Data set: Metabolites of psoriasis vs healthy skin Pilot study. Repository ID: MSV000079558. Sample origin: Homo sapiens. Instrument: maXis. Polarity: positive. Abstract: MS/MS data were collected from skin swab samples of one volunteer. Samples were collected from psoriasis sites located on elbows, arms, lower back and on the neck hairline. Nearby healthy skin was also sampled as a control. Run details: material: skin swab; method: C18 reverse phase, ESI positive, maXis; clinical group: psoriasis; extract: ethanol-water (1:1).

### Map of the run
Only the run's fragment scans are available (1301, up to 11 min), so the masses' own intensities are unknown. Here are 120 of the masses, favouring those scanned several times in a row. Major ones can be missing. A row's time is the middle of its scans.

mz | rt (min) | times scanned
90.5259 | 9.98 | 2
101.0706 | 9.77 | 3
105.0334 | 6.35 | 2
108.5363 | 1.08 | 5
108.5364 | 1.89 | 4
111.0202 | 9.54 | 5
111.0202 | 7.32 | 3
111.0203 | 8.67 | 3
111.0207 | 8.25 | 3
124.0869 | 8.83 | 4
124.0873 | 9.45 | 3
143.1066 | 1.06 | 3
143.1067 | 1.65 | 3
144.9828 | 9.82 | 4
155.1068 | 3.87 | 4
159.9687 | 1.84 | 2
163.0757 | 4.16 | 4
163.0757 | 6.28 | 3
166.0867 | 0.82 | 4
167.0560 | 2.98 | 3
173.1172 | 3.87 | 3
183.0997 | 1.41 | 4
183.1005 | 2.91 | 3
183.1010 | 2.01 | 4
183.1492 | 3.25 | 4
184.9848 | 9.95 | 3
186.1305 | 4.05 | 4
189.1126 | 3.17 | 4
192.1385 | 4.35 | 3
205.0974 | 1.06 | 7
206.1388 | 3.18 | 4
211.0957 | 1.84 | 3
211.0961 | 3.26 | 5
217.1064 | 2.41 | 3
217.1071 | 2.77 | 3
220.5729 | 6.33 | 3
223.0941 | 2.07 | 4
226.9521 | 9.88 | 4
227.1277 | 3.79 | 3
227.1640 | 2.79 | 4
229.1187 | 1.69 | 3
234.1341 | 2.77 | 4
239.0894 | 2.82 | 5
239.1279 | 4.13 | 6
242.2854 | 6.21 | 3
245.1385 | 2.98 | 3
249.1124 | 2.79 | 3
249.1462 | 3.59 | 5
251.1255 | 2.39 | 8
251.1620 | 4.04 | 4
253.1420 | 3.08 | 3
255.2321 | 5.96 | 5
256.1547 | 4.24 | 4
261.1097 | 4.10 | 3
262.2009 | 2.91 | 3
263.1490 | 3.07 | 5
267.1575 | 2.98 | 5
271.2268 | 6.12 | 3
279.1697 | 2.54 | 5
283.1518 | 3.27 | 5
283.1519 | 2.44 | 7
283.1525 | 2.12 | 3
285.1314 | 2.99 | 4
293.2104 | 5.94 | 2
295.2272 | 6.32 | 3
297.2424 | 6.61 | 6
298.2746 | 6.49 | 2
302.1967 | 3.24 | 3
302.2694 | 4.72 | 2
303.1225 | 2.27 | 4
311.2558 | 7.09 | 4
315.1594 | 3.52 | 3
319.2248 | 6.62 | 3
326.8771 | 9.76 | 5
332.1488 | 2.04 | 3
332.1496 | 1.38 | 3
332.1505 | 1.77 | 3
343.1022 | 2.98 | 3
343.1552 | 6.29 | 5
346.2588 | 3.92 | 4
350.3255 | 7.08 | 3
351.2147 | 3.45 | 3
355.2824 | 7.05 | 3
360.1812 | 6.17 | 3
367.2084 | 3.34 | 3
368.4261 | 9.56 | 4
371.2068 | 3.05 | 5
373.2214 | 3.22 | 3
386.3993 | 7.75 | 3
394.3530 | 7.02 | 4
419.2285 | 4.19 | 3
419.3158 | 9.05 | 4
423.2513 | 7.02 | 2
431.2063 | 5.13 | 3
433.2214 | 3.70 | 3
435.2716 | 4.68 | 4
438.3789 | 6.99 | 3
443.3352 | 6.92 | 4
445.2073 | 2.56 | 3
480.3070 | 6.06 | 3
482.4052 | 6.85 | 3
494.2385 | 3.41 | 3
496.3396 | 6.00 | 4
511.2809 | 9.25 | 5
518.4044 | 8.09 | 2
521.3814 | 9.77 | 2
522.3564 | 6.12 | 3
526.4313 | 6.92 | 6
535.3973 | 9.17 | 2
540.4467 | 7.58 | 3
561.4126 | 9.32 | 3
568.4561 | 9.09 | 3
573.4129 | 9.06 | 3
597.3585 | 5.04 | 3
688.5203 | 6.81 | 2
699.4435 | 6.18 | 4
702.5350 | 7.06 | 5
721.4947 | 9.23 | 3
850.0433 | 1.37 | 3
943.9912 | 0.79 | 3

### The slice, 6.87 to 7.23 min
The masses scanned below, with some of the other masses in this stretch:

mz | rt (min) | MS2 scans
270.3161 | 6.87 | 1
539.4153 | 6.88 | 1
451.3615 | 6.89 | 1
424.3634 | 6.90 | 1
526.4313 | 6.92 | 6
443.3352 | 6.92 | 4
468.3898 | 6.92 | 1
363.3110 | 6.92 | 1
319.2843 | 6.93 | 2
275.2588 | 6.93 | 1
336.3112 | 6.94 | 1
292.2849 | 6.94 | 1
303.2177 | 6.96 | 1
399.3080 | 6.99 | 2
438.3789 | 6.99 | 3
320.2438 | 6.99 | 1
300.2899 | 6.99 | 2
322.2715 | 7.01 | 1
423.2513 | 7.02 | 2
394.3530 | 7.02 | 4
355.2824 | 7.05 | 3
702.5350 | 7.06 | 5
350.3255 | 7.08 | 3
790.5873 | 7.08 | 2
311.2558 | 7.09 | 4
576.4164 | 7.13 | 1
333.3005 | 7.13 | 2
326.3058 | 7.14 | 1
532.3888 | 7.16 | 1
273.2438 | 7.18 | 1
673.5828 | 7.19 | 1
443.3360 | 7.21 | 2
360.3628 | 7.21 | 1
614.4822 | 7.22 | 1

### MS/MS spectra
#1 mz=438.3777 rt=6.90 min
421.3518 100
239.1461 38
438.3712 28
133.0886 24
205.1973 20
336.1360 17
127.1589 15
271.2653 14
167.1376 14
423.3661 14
Mass differences fit NH3 to 421.3518.

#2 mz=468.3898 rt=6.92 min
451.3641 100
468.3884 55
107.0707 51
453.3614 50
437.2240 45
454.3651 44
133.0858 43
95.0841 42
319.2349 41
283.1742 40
Tentative composition C24H54NO7+. A better scan would help confirm this.

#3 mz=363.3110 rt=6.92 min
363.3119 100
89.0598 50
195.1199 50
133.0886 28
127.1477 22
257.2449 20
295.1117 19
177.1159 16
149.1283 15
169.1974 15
[M+H]+ of C20H42O5; a weak lead is 3,6,9,12-Tetraoxatetracosan-1-ol, CCCCCCCCCCCCOCCOCCOCCOCCO or something close to it. Much of the strong signal is not assigned to this ion.

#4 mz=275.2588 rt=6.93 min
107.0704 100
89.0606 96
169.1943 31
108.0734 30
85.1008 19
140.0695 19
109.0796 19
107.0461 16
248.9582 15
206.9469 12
Likely 2-(2-dodecoxyethoxy)ethanol, CCCCCCCCCCCCOCCOCCO or a close isomer (C16H34O3, [M+H]+).
Fragment ions: 169.1943: C12H25+ | 107.0704: C4H11O3+ | 85.1008: C6H13+

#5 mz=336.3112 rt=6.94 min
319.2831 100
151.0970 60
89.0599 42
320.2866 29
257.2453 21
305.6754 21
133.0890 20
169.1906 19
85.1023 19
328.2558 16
Tentative composition C18H42NO4+.

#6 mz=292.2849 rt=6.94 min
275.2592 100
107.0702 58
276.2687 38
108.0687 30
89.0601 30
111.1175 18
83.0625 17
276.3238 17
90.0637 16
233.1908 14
Appears at about the same time as scan 4, and the two masses fit one molecule, C16H34O3, as [M+H]+ there and [M+NH4]+ here. So this ion is probably C16H38NO3+.

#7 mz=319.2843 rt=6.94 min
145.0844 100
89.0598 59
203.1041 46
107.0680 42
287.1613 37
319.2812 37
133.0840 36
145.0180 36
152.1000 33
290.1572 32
The ion is C18H39O4+. A better scan would help confirm this. Much of the strong signal is not assigned to this ion.

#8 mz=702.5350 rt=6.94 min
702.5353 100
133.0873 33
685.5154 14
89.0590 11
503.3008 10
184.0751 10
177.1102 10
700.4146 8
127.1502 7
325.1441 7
Fragments with one fitting formula: 89.0590 C4H9O2+. Commonly read as 89.0590 (polyethylene glycol unit), though other structures fit.

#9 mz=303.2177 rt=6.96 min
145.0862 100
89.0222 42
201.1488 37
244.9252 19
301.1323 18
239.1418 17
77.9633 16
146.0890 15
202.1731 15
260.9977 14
Tentative composition C16H31O5+. A better scan would help confirm this.

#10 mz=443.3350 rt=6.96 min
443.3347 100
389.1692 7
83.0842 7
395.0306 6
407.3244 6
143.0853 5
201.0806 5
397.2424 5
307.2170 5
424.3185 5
Tentative composition C23H48NaO6+. Another ion of the same compound would help confirm this.

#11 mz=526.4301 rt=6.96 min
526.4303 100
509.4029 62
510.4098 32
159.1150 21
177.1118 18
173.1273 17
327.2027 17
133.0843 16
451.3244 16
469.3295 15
Mass differences fit NH3 to 509.4029.

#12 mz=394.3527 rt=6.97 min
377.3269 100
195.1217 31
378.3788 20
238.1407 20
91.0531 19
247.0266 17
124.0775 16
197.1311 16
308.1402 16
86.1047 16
Tentative composition C21H48NO5+. Much of the strong signal is not assigned to this ion.

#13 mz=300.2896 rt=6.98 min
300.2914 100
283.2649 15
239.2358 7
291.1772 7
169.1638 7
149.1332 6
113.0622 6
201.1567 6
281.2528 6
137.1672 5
Tentative composition C18H38NO2+.

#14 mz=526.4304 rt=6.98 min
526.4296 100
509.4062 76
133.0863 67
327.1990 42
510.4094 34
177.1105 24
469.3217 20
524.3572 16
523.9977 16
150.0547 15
Tentative composition C27H60NO8+. The call may need more than this one scan.

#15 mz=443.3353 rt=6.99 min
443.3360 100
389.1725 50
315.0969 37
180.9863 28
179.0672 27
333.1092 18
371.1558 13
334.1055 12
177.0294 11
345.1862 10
Tentative composition C23H48NaO6+. Another ion of the same compound would help confirm this. Much of the strong signal is not assigned to this ion.

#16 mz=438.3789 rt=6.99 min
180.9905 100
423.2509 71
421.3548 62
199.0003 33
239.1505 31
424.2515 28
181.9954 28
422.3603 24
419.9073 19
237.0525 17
The ion is C23H52NO6+. A better scan would help confirm this. Much of the strong signal is not assigned to this ion.

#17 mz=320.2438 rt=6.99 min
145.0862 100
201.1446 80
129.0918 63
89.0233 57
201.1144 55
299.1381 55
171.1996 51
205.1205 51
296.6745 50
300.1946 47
Tentative composition C16H34NO5+. Much of the strong signal is not assigned to this ion.

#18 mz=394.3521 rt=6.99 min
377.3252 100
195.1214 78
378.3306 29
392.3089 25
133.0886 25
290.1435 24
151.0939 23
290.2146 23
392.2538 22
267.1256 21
Tentative composition C21H48NO5+. A better scan would help confirm this. Much of the strong signal is not assigned to this ion.

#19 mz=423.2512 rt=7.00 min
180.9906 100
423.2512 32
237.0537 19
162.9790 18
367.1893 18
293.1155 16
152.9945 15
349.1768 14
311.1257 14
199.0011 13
The ion is C20H40O7P+.

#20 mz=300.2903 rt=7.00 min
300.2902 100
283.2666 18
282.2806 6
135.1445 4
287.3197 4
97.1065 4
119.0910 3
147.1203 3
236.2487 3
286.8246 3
The ion is C18H38NO2+.

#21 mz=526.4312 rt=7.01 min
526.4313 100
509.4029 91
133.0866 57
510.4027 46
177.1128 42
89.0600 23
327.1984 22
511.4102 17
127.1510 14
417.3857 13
Tentative composition C27H60NO8+. The call may need more than this one scan.
Fragment ions: 526.4313: C27H60NO8+ precursor | 509.4029: C27H57O8+ (NH3 lost)

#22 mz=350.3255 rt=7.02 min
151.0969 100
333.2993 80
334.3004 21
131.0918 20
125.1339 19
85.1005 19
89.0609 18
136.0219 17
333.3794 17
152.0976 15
Tentative composition C19H44NO4+. A better scan would help confirm this.

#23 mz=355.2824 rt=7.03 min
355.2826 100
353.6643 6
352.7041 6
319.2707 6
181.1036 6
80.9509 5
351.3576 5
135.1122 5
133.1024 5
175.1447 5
The ion is C19H40NaO4+. Another ion of the same compound would help confirm this.

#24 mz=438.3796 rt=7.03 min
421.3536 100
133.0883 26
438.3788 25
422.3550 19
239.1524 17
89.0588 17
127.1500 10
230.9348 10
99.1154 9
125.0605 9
The ion is C23H52NO6+. A better scan would help confirm this.
Fragment ions: 438.3788: C23H52NO6+ precursor | 421.3536: C23H49O6+ (NH3 lost) | 125.0605: C7H9O2+

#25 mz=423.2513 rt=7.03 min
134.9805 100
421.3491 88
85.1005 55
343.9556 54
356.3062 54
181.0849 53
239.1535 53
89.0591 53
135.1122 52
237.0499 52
The ion is C20H40O7P+. A better scan would help confirm this. Much of the strong signal is not assigned to this ion.

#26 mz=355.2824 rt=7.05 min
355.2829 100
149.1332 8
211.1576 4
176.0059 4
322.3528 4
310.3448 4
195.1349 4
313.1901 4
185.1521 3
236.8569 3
The ion is C19H40NaO4+. Another ion of the same compound would help confirm this.

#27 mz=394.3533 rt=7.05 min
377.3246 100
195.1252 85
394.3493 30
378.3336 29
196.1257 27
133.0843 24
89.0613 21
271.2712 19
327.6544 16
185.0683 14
Tentative composition C21H48NO5+.

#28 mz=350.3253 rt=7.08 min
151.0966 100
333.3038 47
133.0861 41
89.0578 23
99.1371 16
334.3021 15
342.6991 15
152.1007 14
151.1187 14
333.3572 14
Tentative composition C19H44NO4+. A better scan would help confirm this.

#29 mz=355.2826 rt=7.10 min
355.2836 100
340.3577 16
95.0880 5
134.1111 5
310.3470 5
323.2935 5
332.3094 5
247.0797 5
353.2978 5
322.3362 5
The ion is C19H40NaO4+. Another ion of the same compound would help confirm this.

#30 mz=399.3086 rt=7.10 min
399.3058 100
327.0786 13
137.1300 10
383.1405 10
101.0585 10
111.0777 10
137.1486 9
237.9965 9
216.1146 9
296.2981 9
Tentative composition C21H44NaO5+. Another ion of the same compound would help confirm this.

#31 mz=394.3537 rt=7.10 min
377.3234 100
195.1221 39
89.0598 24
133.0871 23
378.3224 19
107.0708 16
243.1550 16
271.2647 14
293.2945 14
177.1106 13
Tentative composition C21H48NO5+.

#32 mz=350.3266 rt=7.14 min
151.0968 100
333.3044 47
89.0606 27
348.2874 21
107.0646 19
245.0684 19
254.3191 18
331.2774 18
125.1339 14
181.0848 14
C19H44NO4+; most likely C19H40O4 as [M+NH4]+. No structure assigned.

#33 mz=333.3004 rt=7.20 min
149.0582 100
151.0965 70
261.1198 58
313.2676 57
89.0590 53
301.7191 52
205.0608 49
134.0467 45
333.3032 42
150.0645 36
The ion is C19H41O4+. A better scan would help confirm this. Much of the strong signal is not assigned to this ion.

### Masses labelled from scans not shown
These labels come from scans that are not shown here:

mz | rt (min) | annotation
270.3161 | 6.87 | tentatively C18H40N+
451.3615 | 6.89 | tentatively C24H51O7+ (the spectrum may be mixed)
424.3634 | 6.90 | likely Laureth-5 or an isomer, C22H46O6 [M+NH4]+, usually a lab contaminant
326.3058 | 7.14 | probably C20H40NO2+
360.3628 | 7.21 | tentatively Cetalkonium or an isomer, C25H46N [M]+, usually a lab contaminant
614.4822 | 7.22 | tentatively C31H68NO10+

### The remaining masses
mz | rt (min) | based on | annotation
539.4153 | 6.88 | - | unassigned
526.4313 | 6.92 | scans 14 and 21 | tentatively C27H60NO8+, in a PEG-type series, so probably a contaminant
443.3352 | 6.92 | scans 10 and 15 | tentatively C23H48NaO6+
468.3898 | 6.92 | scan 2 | tentatively C24H54NO7+
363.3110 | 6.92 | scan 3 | tentatively 3,6,9,12-Tetraoxatetracosan-1-ol or an isomer, C20H42O5 [M+H]+ (the spectrum may be mixed), usually a lab contaminant
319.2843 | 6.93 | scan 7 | probably C18H39O4+ (the spectrum may be mixed)
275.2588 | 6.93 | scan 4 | likely 2-(2-dodecoxyethoxy)ethanol or an isomer, C16H34O3 [M+H]+, usually a lab contaminant
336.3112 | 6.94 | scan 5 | tentatively C18H42NO4+
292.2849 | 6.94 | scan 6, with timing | probably [M+NH4]+ of the molecule that gives 275.2588 (likely 2-(2-dodecoxyethoxy)ethanol or an isomer), usually a lab contaminant
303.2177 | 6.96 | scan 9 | tentatively C16H31O5+
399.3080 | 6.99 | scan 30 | tentatively C21H44NaO5+
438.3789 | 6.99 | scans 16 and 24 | probably C23H52NO6+ (the spectrum may be mixed), in a PEG-type series, so probably a contaminant
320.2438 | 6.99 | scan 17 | tentatively C16H34NO5+ (the spectrum may be mixed)
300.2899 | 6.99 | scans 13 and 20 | tentatively C18H38NO2+
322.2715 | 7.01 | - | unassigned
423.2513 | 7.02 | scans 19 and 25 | probably C20H40O7P+
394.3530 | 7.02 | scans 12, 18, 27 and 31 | tentatively C21H48NO5+ (the spectrum may be mixed), in a PEG-type series, so probably a contaminant
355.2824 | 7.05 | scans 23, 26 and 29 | probably C19H40NaO4+
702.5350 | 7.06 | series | probably a PEG-type polymer or detergent, in a series with steps of C2H4O
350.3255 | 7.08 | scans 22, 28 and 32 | probably C19H40O4 [M+NH4]+, in a PEG-type series, so probably a contaminant
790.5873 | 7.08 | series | probably a PEG-type polymer or detergent, in a series with steps of C2H4O
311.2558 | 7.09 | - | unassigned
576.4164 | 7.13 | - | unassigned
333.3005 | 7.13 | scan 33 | probably C19H41O4+ (the spectrum may be mixed)
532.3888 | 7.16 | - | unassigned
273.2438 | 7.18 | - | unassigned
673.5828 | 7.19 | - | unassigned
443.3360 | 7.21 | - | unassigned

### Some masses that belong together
- At 6.93 min, 2 masses probably come from one molecule, likely 2-(2-dodecoxyethoxy)ethanol or an isomer (C16H34O3), usually a lab contaminant: 275.2588 [M+H]+ and 292.2849 [M+NH4]+.